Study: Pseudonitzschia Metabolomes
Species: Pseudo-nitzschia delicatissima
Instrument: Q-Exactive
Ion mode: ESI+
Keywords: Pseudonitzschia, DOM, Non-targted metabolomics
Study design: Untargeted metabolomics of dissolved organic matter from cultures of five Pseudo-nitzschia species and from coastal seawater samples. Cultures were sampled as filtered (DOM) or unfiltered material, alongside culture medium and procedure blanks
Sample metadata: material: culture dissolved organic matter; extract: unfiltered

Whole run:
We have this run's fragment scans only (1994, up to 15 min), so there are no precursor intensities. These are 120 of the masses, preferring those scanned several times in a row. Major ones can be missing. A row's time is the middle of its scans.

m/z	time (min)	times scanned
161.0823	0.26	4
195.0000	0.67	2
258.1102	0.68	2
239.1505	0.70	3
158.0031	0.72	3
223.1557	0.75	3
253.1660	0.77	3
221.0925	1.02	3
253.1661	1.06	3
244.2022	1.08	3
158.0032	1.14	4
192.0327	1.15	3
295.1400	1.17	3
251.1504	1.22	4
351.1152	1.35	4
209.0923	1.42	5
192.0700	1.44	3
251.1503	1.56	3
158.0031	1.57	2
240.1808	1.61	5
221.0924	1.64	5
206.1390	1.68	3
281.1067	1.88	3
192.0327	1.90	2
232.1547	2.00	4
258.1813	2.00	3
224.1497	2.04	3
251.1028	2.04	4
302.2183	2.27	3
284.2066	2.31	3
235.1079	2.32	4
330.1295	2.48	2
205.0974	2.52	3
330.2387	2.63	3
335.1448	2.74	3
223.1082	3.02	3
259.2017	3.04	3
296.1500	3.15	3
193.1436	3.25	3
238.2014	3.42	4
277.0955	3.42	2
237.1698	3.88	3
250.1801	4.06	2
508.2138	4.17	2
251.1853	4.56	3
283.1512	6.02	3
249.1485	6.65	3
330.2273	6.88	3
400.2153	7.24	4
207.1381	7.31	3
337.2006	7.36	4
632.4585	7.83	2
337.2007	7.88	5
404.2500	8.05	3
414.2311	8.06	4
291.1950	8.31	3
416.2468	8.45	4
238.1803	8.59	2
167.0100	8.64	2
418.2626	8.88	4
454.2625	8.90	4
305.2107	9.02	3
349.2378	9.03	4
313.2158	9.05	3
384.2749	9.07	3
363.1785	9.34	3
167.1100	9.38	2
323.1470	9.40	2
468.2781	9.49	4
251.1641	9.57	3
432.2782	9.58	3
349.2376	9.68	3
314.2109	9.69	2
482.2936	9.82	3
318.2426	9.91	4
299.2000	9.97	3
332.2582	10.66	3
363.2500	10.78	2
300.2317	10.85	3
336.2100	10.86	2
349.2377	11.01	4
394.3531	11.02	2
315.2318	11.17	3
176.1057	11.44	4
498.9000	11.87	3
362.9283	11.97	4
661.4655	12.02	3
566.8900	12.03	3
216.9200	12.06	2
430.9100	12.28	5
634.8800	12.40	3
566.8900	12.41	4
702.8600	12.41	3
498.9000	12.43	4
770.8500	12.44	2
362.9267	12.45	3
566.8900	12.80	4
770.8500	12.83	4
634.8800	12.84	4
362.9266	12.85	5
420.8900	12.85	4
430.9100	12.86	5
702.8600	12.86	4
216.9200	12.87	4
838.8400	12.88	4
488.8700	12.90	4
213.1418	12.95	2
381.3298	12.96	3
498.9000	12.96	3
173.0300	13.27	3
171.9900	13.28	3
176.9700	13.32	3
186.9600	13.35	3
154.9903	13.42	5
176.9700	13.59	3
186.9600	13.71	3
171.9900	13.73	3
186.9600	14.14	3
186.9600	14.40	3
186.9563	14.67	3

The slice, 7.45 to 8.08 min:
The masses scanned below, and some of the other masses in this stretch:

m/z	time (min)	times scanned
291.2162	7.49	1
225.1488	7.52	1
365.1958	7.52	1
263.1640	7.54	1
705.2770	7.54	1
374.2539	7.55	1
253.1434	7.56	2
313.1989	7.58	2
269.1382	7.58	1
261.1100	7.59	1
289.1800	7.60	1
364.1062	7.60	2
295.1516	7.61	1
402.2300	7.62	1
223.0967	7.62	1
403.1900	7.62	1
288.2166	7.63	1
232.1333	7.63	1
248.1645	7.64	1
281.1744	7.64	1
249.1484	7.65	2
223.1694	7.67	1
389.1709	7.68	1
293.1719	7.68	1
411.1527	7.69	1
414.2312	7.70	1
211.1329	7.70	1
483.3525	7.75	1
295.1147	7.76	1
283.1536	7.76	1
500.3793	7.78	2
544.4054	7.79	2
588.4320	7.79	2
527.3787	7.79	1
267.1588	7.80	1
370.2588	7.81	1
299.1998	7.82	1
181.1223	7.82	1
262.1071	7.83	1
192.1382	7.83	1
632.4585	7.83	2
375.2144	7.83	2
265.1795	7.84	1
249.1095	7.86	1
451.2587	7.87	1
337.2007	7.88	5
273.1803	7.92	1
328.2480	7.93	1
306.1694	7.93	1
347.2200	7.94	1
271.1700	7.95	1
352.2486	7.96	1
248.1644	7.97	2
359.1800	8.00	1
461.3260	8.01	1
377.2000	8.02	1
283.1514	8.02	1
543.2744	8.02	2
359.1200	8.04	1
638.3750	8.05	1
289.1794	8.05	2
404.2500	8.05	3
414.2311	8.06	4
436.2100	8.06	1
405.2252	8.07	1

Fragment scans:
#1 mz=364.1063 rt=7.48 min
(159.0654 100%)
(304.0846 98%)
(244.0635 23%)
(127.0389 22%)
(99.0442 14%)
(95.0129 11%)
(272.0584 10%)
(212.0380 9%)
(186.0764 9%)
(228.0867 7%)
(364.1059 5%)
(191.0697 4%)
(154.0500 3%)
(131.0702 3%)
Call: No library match. Formula candidates: C14H22NO8S+ 0.58; C17H19ClN3O4+ 0.11. Under C14H22NO8S+: assigned product ions: 304.0846 C12H18NO6S+, 272.0584 C11H14NO5S+, 244.0635 C10H14NO4S+, 228.0867 C10H14NO5+, 212.0380 C9H10NO3S+, 186.0764 C8H12NO4+, 159.0654 C7H11O4+, 127.0389 C6H7O3+, 99.0442 C5H7O2+, 95.0129 C5H3O2+. Mass differences fit C2H4O2 to 304.0846.

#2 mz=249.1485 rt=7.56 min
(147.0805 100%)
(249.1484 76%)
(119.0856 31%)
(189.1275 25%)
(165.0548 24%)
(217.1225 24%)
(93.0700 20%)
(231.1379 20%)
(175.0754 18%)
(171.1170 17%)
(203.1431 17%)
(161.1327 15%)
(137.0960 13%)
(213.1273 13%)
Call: Ion formula C15H21O3+; adduct and structure open. Estimated probability 1.00.
Annotated peaks:
249.1484: precursor
231.1379: C15H19O2+ loss of H2O
217.1225: C14H17O2+ loss of CH4O
213.1273: C15H17O+ loss of 2 H2O
203.1431: C14H19O+ loss of CH2O2
189.1275: C13H17O+ loss of C2H4O2
175.0754: C11H11O2+ loss of C4H10O
171.1170: C13H15+ loss of C2H6O3
165.0548: C9H9O3+ loss of C6H12
161.1327: C12H17+ loss of C3H4O3
147.0805: C10H11O+
137.0960: C9H13O+
119.0856: C9H11+
93.0700: C7H9+

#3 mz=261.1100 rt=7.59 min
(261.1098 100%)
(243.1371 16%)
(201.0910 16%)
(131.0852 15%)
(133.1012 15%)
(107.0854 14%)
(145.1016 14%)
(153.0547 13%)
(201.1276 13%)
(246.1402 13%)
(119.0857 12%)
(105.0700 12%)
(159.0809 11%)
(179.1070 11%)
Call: Ion C13H18NaO4+, likely [M+Na]+ of C13H18O4; structure open. A better scan would help confirm this. Estimated probability 0.83.
Annotated peaks:
261.1098: precursor
201.0910: C13H13O2+
179.1070: C11H15O2+ loss of C2H3NaO2
159.0809: C11H11O+
153.0547: C8H9O3+
145.1016: C11H13+
133.1012: C10H13+
131.0852: C10H11+
119.0857: C9H11+
107.0854: C8H11+
105.0700: C8H9+

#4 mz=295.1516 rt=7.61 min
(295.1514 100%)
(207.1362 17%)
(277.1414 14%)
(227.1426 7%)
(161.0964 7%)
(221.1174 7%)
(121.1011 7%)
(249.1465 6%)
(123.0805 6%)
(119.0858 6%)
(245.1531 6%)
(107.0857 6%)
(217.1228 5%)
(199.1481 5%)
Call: Ion formula probably C14H24NaO5+. Estimated probability 0.83.
Annotated peaks:
295.1514: precursor
277.1414: C14H22NaO4+ loss of H2O
249.1465: C13H22NaO3+ loss of CH2O2
221.1174: C13H17O3+
217.1228: C14H17O2+
207.1362: C11H20NaO2+ loss of C3H4O3
161.0964: C11H13O+
123.0805: C8H11O+
121.1011: C9H13+
119.0858: C9H11+
107.0857: C8H11+

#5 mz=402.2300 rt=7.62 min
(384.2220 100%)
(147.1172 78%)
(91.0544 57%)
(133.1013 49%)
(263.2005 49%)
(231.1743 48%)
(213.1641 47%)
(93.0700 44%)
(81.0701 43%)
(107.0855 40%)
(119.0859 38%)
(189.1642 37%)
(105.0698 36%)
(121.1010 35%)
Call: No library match. Formula candidates: C20H36NO5S+ 0.69. Top candidate: [M+H]+ of C20H35NO5S. Under C20H36NO5S+: assigned ions: 384.2220 C20H34NO4S+, 263.2005 C17H27O2+, 231.1743 C16H23O+, 213.1641 C16H21+, 189.1642 C14H21+, 147.1172 C11H15+, 133.1013 C10H13+, 121.1010 C9H13+, 119.0859 C9H11+, 107.0855 C8H11+, 105.0698 C8H9+, 93.0700 C7H9+, 91.0544 C7H7+, 81.0701 C6H9+.

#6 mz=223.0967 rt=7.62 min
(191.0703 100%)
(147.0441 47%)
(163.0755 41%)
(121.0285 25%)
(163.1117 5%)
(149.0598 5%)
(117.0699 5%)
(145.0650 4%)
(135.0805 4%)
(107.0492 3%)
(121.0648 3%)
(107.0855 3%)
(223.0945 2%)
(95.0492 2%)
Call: Ion C12H15O4+, likely [M+H]+ of C12H14O4; structure open. Estimated probability 0.83.
Annotated peaks:
223.0945: precursor
191.0703: C11H11O3+ loss of CH4O
163.0755: C10H11O2+ loss of C2H4O2
149.0598: C9H9O2+ loss of C3H6O2
147.0441: C9H7O2+ loss of C3H8O2
121.0285: C7H5O2+
117.0699: C9H9+

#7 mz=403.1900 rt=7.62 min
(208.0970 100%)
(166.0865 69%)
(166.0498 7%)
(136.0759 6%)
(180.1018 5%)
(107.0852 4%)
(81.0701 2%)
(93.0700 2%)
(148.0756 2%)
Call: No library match. Formula candidates: C18H31N2O6S+ 0.47. Fragments with one fitting formula: 136.0759 C8H10NO+.

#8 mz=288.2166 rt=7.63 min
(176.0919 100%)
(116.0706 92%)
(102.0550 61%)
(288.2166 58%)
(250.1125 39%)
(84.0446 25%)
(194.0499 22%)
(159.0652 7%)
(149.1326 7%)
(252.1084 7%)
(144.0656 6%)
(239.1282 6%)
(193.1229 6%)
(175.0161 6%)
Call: Ion formula C15H30NO4+; adduct and structure open. Estimated probability 0.91. Likely class: Carboxylic acids and derivatives.
Annotated peaks:
288.2166: precursor
193.1229: C12H17O2+
176.0919: C7H14NO4+
159.0652: C7H11O4+
149.1326: C11H17+
144.0656: C6H10NO3+
116.0706: C5H10NO2+
102.0550: C4H8NO2+
84.0446: C4H6NO+

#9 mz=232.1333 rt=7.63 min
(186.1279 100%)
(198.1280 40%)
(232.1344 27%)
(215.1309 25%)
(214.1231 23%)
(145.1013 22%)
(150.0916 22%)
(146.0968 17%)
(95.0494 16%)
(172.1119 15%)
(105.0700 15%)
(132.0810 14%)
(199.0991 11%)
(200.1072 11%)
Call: Ion C14H18NO2+, likely [M+H]+ of C14H17NO2; structure open. Estimated probability 0.83.
Annotated peaks:
232.1344: precursor
215.1309: C14H17NO+•
214.1231: C14H16NO+ loss of H2O
200.1072: C13H14NO+ loss of CH4O
199.0991: C13H13NO+•
186.1279: C13H16N+ loss of CH2O2
172.1119: C12H14N+ loss of C2H4O2
150.0916: C9H12NO+ loss of C5H6O
146.0968: C10H12N+ loss of C4H6O2
145.1013: C11H13+ loss of C3H5NO2
132.0810: C9H10N+
105.0700: C8H9+
95.0494: C6H7O+

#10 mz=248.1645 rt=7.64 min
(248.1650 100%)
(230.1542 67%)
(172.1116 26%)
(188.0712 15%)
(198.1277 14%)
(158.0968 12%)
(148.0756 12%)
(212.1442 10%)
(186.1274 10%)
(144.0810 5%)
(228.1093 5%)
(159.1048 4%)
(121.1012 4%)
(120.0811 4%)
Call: Ion C15H22NO2+, likely [M+H]+ of C15H21NO2; structure open. Estimated probability 0.82.
Annotated peaks:
248.1650: precursor
230.1542: C15H20NO+ loss of H2O
212.1442: C15H18N+ loss of 2 H2O
198.1277: C14H16N+
186.1274: C13H16N+ loss of C2H6O2
172.1116: C12H14N+ loss of C3H8O2
158.0968: C11H12N+ loss of C4H10O2
148.0756: C9H10NO+
144.0810: C10H10N+
121.1012: C9H13+
120.0811: C8H10N+

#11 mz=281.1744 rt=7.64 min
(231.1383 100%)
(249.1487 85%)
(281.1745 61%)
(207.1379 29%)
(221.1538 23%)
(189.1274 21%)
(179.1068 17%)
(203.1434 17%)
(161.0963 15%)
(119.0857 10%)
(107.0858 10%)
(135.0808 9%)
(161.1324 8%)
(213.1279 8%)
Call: Ion formula C16H25O4+; adduct and structure open. Estimated probability 1.00.
Annotated peaks:
281.1745: precursor
249.1487: C15H21O3+ loss of CH4O
231.1383: C15H19O2+
221.1538: C14H21O2+ loss of C2H4O2
213.1279: C15H17O+
207.1379: C13H19O2+ loss of C3H6O2
203.1434: C14H19O+ loss of C2H6O3
189.1274: C13H17O+ loss of C3H8O3
179.1068: C11H15O2+
161.1324: C12H17+
161.0963: C11H13O+
135.0808: C9H11O+
119.0857: C9H11+
107.0858: C8H11+

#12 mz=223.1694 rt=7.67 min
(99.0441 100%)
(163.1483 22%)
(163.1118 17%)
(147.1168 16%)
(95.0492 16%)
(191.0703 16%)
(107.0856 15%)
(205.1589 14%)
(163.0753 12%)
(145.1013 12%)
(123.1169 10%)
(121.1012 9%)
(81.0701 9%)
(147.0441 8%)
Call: Ion C14H23O2+, likely [M+H]+ of C14H22O2; structure open. Estimated probability 0.79.
Annotated peaks:
205.1589: C14H21O+ loss of H2O
163.1483: C12H19+ loss of C2H4O2
163.1118: C11H15O+ loss of C3H8O
147.1168: C11H15+ loss of C3H8O2
145.1013: C11H13+
123.1169: C9H15+
121.1012: C9H13+
107.0856: C8H11+
99.0441: C5H7O2+
95.0492: C6H7O+
81.0701: C6H9+

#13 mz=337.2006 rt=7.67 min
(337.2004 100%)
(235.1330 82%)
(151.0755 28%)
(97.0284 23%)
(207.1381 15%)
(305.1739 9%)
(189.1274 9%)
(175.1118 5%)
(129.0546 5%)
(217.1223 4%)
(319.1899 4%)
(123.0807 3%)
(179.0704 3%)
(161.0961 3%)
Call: Ion C19H29O5+, likely [M+H]+ of C19H28O5; structure open. Estimated probability 0.83.
Annotated peaks:
337.2004: precursor
319.1899: C19H27O4+ loss of H2O
305.1739: C18H25O4+ loss of CH4O
235.1330: C14H19O3+
217.1223: C14H17O2+
207.1381: C13H19O2+
189.1274: C13H17O+
175.1118: C12H15O+
151.0755: C9H11O2+
129.0546: C6H9O3+
97.0284: C5H5O2+

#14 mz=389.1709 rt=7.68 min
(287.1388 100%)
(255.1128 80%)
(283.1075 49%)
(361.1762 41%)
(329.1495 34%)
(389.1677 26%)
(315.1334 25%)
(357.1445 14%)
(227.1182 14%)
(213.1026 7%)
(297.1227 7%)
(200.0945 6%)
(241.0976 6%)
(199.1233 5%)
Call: Ion C20H25N2O6+, likely [M+H]+ of C20H24N2O6; structure open. Estimated probability 0.90.
Annotated peaks:
389.1677: precursor
361.1762: C19H25N2O5+ loss of CO
357.1445: C19H21N2O5+ loss of CH4O
329.1495: C18H21N2O4+ loss of C2H4O2
315.1334: C17H19N2O4+ loss of C3H6O2
297.1227: C17H17N2O3+ loss of C3H8O3
287.1388: C16H19N2O3+
283.1075: C16H15N2O3+
255.1128: C15H15N2O2+
241.0976: C14H13N2O2+
227.1182: C14H15N2O+
213.1026: C13H13N2O+
199.1233: C13H15N2+

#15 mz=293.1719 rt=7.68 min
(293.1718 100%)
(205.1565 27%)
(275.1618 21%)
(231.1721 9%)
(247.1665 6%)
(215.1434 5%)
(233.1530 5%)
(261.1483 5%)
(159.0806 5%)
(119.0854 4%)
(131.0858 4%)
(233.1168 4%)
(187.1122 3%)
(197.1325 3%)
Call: Ion C15H26NaO4+, likely [M+Na]+ of C15H26O4; structure open. Estimated probability 0.77.
Annotated peaks:
293.1718: precursor
275.1618: C15H24NaO3+ loss of H2O
247.1665: C14H24NaO2+ loss of CH2O2
233.1530: C15H21O2+
231.1721: C14H24NaO+ loss of CH2O3
215.1434: C15H19O+
205.1565: C12H22NaO+ loss of C3H4O3
197.1325: C15H17+
187.1122: C13H15O+
159.0806: C11H11O+
131.0858: C10H11+
119.0854: C9H11+

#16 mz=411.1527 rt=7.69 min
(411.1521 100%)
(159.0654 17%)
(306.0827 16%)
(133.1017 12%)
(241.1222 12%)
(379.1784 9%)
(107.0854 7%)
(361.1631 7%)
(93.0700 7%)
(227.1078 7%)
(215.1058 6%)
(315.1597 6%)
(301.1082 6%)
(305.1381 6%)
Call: Appears at about the same time as scan 14, and the two masses fit one molecule, C20H24N2O6, as [M+H]+ there and [M+Na]+ here. So this ion is probably C20H24N2NaO6+.
Annotated peaks:
411.1521: precursor
315.1597: C19H23O4+ loss of CHN2NaO2
306.0827: C12H15N2NaO6+•
305.1381: C17H21O5+
301.1082: C17H17O5+
241.1222: C16H17O2+
227.1078: C15H15O2+
159.0654: C7H11O4+
133.1017: C10H13+
107.0854: C8H11+
93.0700: C7H9+

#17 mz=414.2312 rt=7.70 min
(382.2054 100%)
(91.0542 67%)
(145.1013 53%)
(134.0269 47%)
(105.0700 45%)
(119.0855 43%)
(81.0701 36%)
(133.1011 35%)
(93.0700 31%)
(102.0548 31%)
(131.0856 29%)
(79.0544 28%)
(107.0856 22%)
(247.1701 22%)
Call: Ion C21H36NO5S+, likely [M+H]+ of C21H35NO5S; structure open. Estimated probability 0.95.
Annotated peaks:
382.2054: C20H32NO4S+ loss of CH4O
247.1701: C16H23O2+
145.1013: C11H13+
134.0269: C4H8NO2S+
133.1011: C10H13+
131.0856: C10H11+
119.0855: C9H11+
107.0856: C8H11+
105.0700: C8H9+
102.0548: C4H8NO2+
93.0700: C7H9+
91.0542: C7H7+
81.0701: C6H9+
79.0544: C6H7+

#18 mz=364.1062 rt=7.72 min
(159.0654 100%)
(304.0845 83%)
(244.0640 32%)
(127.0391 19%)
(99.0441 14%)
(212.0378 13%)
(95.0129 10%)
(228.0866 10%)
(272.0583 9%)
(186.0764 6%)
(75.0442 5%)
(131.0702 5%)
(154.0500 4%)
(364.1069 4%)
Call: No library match. Formula candidates: C16H19N3O5P+ 0.70; C17H19ClN3O4+ 0.28. Top candidate: [M+H]+ of C16H18N3O5P. Under C16H19N3O5P+: assigned product ions: 304.0845 C14H15N3O3P+, 99.0441 C5H7O2+, 95.0129 C5H3O2+, 75.0442 C3H7O2+. Mass differences fit C2H4O2 to 304.0845.

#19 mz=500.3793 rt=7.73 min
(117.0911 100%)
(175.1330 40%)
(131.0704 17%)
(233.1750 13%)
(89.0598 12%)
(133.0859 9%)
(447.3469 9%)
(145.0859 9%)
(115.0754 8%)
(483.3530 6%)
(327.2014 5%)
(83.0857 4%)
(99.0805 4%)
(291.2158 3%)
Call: Likely PPG (8), CC(O)COC(C)COC(C)COC(C)COC(C)COC(C)COC(C)COC(C)CO (C24H50O9, [M+NH4]+). Estimated probability 0.75.
Structure candidates for C24H50O9 [M+NH4]+, most likely first:
PPG (8), CC(O)COC(C)COC(C)COC(C)COC(C)COC(C)COC(C)COC(C)CO, p=0.75
OCCCOCCCOCCCOCCCOCCCOCCCOCCCOCCCO, p=0.05
CC(O)COC(C)COC(C)COC(C)COCC(C)OCC(C)OCC(C)OCC(C)O, p=0.04
none of these, p=0.16
Annotated peaks:
483.3530: C24H51O9+ loss of NH3
327.2014: C14H31O8+
233.1750: C12H25O4+
175.1330: C9H19O3+
145.0859: C7H13O3+
133.0859: C6H13O3+
131.0704: C6H11O3+
117.0911: C6H13O2+
115.0754: C6H11O2+
89.0598: C4H9O2+ (piece *COC(C)CO)
83.0857: C6H11+

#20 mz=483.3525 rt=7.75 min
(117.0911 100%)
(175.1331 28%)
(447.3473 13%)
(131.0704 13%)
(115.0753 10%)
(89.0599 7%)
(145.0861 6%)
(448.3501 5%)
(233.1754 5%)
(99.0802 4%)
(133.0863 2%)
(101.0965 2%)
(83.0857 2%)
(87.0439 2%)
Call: Elutes with scan 19, and together they fit one molecule, C24H50O9, as [M+NH4]+ there and [M+H]+ here. Tentatively PPG (8), CC(O)COC(C)COC(C)COC(C)COC(C)COC(C)COC(C)COC(C)CO (C24H50O9, [M+H]+). Estimated probability 0.60.
Structure candidates for C24H50O9 [M+H]+, most likely first:
PPG (8), CC(O)COC(C)COC(C)COC(C)COC(C)COC(C)COC(C)COC(C)CO, p=0.60
CC(O)COC(C)COC(C)COC(C)COCC(C)OCC(C)OCC(C)OCC(C)O, p=0.06
OCCCOCCCOCCCOCCCOCCCOCCCOCCCOCCCO, p=0.06
none of these, p=0.28
Annotated peaks:
233.1754: C12H25O4+
175.1331: C9H19O3+
145.0861: C7H13O3+
131.0704: C6H11O3+
117.0911: C6H13O2+
115.0753: C6H11O2+
99.0802: C6H11O+
89.0599: C4H9O2+

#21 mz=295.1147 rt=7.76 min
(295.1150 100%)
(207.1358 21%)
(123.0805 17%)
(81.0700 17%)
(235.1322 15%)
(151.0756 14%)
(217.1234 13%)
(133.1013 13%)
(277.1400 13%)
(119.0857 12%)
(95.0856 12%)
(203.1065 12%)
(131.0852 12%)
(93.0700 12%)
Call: Ion formula probably C13H20NaO6+. Another ion of the same compound would help confirm this. Estimated probability 0.66.
Annotated peaks:
295.1150: precursor
207.1358: C11H20NaO2+ loss of C2O4
203.1065: C13H15O2+
151.0756: C9H11O2+
133.1013: C10H13+
131.0852: C10H11+
123.0805: C8H11O+
119.0857: C9H11+
95.0856: C7H11+
93.0700: C7H9+
81.0700: C6H9+

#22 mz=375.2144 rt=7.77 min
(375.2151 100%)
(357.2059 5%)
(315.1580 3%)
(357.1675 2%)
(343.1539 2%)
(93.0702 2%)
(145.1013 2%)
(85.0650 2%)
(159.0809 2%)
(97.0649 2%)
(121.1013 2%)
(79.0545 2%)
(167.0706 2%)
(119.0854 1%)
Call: Ion C20H32NaO5+, likely [M+Na]+ of C20H32O5; structure open. Estimated probability 1.00.
Structure candidates for C20H32O5 [M+Na]+, most likely first:
PGI2, CCCCCC(O)C=CC1C(O)CC2OC(=CCCCC(=O)O)CC21, p=0.44
Grayanotoxin II, C=C1C2CCC3C(O)C2(CC(O)C2(O)C1CC(O)C2(C)C)CC3(C)O, p=0.09
none of these, p=0.47
Annotated peaks:
375.2151: precursor
315.1580: C17H24NaO4+ loss of C3H8O
167.0706: C9H11O3+
159.0809: C11H11O+
145.1013: C11H13+
121.1013: C9H13+
119.0854: C9H11+
97.0649: C6H9O+
93.0702: C7H9+
85.0650: C5H9O+
79.0545: C6H7+

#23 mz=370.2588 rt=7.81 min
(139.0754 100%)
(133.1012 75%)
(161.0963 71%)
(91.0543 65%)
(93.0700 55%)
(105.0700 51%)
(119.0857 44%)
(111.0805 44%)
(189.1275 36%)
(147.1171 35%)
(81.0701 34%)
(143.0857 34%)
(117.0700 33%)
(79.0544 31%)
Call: Appears at about the same time as scan 22, and the two masses fit one molecule, C20H32O5, as [M+Na]+ there and [M+NH4]+ here. So this ion is probably C20H36NO5+.
Annotated peaks:
189.1275: C13H17O+
161.0963: C11H13O+
147.1171: C11H15+
143.0857: C11H11+
139.0754: C8H11O2+
133.1012: C10H13+
119.0857: C9H11+
117.0700: C9H9+
111.0805: C7H11O+
105.0700: C8H9+
93.0700: C7H9+
91.0543: C7H7+
81.0701: C6H9+
79.0544: C6H7+

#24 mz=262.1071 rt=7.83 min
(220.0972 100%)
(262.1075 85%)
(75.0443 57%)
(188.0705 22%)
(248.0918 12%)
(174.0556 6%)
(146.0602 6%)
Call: Ion formula C14H16NO4+; adduct and structure open. Estimated probability 0.99.
Annotated peaks:
262.1075: precursor
248.0918: C13H14NO4+ loss of CH2
220.0972: C12H14NO3+ loss of C2H2O
188.0705: C11H10NO2+ loss of C3H6O2
174.0556: C10H8NO2+ loss of C4H8O2
146.0602: C9H8NO+
75.0443: C3H7O2+

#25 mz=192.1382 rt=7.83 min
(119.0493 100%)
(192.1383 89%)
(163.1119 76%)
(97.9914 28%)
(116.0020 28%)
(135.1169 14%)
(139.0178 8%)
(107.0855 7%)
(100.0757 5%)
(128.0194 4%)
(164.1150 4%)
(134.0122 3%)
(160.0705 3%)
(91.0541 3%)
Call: Ion formula C12H18NO+; adduct and structure open. Estimated probability 0.98. Likely class: Benzene and substituted derivatives. A better scan would help confirm this.
Annotated peaks:
192.1383: precursor
163.1119: C11H15O+ loss of CH3N
135.1169: C10H15+ loss of C2H3NO
119.0493: C8H7O+ loss of C4H11N
107.0855: C8H11+ loss of C4H7NO
100.0757: C5H10NO+ loss of C7H8

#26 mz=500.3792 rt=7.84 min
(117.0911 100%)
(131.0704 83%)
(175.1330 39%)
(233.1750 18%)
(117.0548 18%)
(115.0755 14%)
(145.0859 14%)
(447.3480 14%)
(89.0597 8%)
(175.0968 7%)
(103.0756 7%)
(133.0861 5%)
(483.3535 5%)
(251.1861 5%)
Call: [M+NH4]+ of C24H50O9; probably PPG (8), CC(O)COC(C)COC(C)COC(C)COC(C)COC(C)COC(C)COC(C)CO or a near isomer. Estimated probability 0.78.
Structure candidates for C24H50O9 [M+NH4]+, most likely first:
PPG (8), CC(O)COC(C)COC(C)COC(C)COC(C)COC(C)COC(C)COC(C)CO, p=0.22
OCCCOCCCOCCCOCCCOCCCOCCCOCCCOCCCO, p=0.10
none of these, p=0.68
Annotated peaks:
483.3535: C24H51O9+ loss of NH3
251.1861: C12H27O5+
233.1750: C12H25O4+
175.1330: C9H19O3+
175.0968: C8H15O4+
145.0859: C7H13O3+
133.0861: C6H13O3+
131.0704: C6H11O3+
117.0911: C6H13O2+
117.0548: C5H9O3+
115.0755: C6H11O2+
103.0756: C5H11O2+
89.0597: C4H9O2+

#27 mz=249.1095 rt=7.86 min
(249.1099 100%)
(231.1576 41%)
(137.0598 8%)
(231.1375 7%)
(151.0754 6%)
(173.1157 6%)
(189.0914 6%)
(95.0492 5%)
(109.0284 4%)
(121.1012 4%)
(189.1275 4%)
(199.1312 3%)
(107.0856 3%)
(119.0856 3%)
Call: Ion formula C12H18NaO4+; adduct and structure open. A better scan would help confirm this.

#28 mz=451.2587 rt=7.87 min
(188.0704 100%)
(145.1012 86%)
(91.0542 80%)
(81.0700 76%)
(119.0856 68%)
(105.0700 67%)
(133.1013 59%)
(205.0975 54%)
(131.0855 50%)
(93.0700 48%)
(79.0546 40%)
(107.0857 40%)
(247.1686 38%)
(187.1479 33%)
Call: Ion formula probably C27H35N2O4+. Estimated probability 0.77.
Annotated peaks:
247.1686: C16H23O2+
205.0975: C11H13N2O2+
188.0704: C11H10NO2+
187.1479: C14H19+
145.1012: C11H13+
133.1013: C10H13+
131.0855: C10H11+
119.0856: C9H11+
107.0857: C8H11+
105.0700: C8H9+
93.0700: C7H9+
91.0542: C7H7+
81.0700: C6H9+
79.0546: C6H7+

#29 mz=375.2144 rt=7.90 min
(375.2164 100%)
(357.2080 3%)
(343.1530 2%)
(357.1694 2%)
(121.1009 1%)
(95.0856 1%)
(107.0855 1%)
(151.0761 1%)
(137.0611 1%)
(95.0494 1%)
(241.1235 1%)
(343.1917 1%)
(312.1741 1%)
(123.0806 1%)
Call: Ion formula probably C20H32NaO5+.

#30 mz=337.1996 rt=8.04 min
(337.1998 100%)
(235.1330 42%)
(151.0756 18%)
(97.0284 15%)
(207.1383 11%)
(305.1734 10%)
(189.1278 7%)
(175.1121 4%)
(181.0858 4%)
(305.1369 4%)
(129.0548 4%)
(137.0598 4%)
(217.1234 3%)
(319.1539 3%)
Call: Ion formula C19H29O5+; adduct and structure open. Estimated probability 0.99.
Annotated peaks:
337.1998: precursor
235.1330: C14H19O3+
217.1234: C14H17O2+
207.1383: C13H19O2+
189.1278: C13H17O+
181.0858: C10H13O3+
175.1121: C12H15O+
151.0756: C9H11O2+
137.0598: C8H9O2+
129.0548: C6H9O3+
97.0284: C5H5O2+

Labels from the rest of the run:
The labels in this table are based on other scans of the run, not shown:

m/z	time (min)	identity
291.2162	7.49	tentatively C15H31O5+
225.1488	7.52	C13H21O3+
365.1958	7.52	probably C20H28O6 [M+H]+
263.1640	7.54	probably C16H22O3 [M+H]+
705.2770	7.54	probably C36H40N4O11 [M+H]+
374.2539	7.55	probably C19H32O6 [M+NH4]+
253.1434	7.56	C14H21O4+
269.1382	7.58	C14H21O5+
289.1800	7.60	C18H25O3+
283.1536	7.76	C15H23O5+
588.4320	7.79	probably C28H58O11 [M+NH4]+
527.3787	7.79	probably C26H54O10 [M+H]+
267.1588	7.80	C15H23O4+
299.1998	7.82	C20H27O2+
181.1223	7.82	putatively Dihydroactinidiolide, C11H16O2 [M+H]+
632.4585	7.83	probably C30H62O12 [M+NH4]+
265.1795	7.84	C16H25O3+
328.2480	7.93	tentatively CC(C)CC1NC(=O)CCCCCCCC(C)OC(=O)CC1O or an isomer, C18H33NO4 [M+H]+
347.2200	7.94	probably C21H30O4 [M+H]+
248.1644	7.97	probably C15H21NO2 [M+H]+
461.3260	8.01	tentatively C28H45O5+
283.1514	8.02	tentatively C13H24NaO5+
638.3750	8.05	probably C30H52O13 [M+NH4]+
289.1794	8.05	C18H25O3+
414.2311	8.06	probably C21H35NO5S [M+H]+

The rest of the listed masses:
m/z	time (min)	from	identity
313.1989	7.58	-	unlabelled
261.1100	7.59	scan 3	probably C13H18O4 [M+Na]+
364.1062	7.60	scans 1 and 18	unlabelled
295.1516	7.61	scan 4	tentatively C14H24NaO5+
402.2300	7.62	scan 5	unlabelled
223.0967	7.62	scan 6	probably C12H14O4 [M+H]+
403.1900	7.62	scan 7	unlabelled
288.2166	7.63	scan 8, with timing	probably [M+NH4]+ of the molecule that gives 293.1719 (C15H26O4)
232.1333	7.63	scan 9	probably C14H17NO2 [M+H]+
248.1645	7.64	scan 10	probably C15H21NO2 [M+H]+
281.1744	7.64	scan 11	C16H25O4+
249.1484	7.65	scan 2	C15H21O3+
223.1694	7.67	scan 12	probably C14H22O2 [M+H]+
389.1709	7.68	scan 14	probably C20H24N2O6 [M+H]+
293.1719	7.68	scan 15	probably C15H26O4 [M+Na]+
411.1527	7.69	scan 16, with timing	probably [M+Na]+ of the molecule that gives 389.1709 (C20H24N2O6)
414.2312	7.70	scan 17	probably C21H35NO5S [M+H]+
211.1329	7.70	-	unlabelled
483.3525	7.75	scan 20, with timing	probably [M+H]+ of the molecule that gives 500.3793 (likely PPG (8)), usually a lab contaminant
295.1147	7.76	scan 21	tentatively C13H20NaO6+
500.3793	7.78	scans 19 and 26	likely PPG (8), C24H50O9 [M+NH4]+, usually a lab contaminant
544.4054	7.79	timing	probably [M+NH4]+ of the molecule that gives 527.3787 (C26H54O10)
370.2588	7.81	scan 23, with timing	probably [M+NH4]+ of the molecule that gives 375.2144 (C20H32O5)
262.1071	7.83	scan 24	C14H16NO4+
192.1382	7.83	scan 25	probably C12H18NO+
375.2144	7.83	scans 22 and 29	probably C20H32O5 [M+Na]+
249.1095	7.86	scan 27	probably C12H18NaO4+
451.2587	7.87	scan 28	tentatively C27H35N2O4+
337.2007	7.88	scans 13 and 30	probably C19H28O5 [M+H]+
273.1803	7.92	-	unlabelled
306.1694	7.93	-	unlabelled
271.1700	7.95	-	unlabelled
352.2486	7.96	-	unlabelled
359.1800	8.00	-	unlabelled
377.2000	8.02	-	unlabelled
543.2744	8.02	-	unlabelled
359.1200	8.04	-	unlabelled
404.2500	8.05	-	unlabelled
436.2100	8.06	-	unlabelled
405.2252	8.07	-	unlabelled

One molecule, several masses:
- At 7.68 min, 2 masses probably come from one molecule, C20H24N2O6: 389.1709 [M+H]+ and 411.1527 [M+Na]+.
- At 7.68 min, 2 masses probably come from one molecule, C15H26O4: 293.1719 [M+Na]+ and 288.2166 [M+NH4]+.
- At 7.78 min, 2 masses probably come from one molecule, likely PPG (8) (C24H50O9), usually a lab contaminant: 500.3793 [M+NH4]+ and 483.3525 [M+H]+.
- At 7.79 min, 2 masses probably come from one molecule, C26H54O10: 527.3787 [M+H]+ and 544.4054 [M+NH4]+.
- At 7.83 min, 2 masses probably come from one molecule, C20H32O5: 375.2144 [M+Na]+ and 370.2588 [M+NH4]+.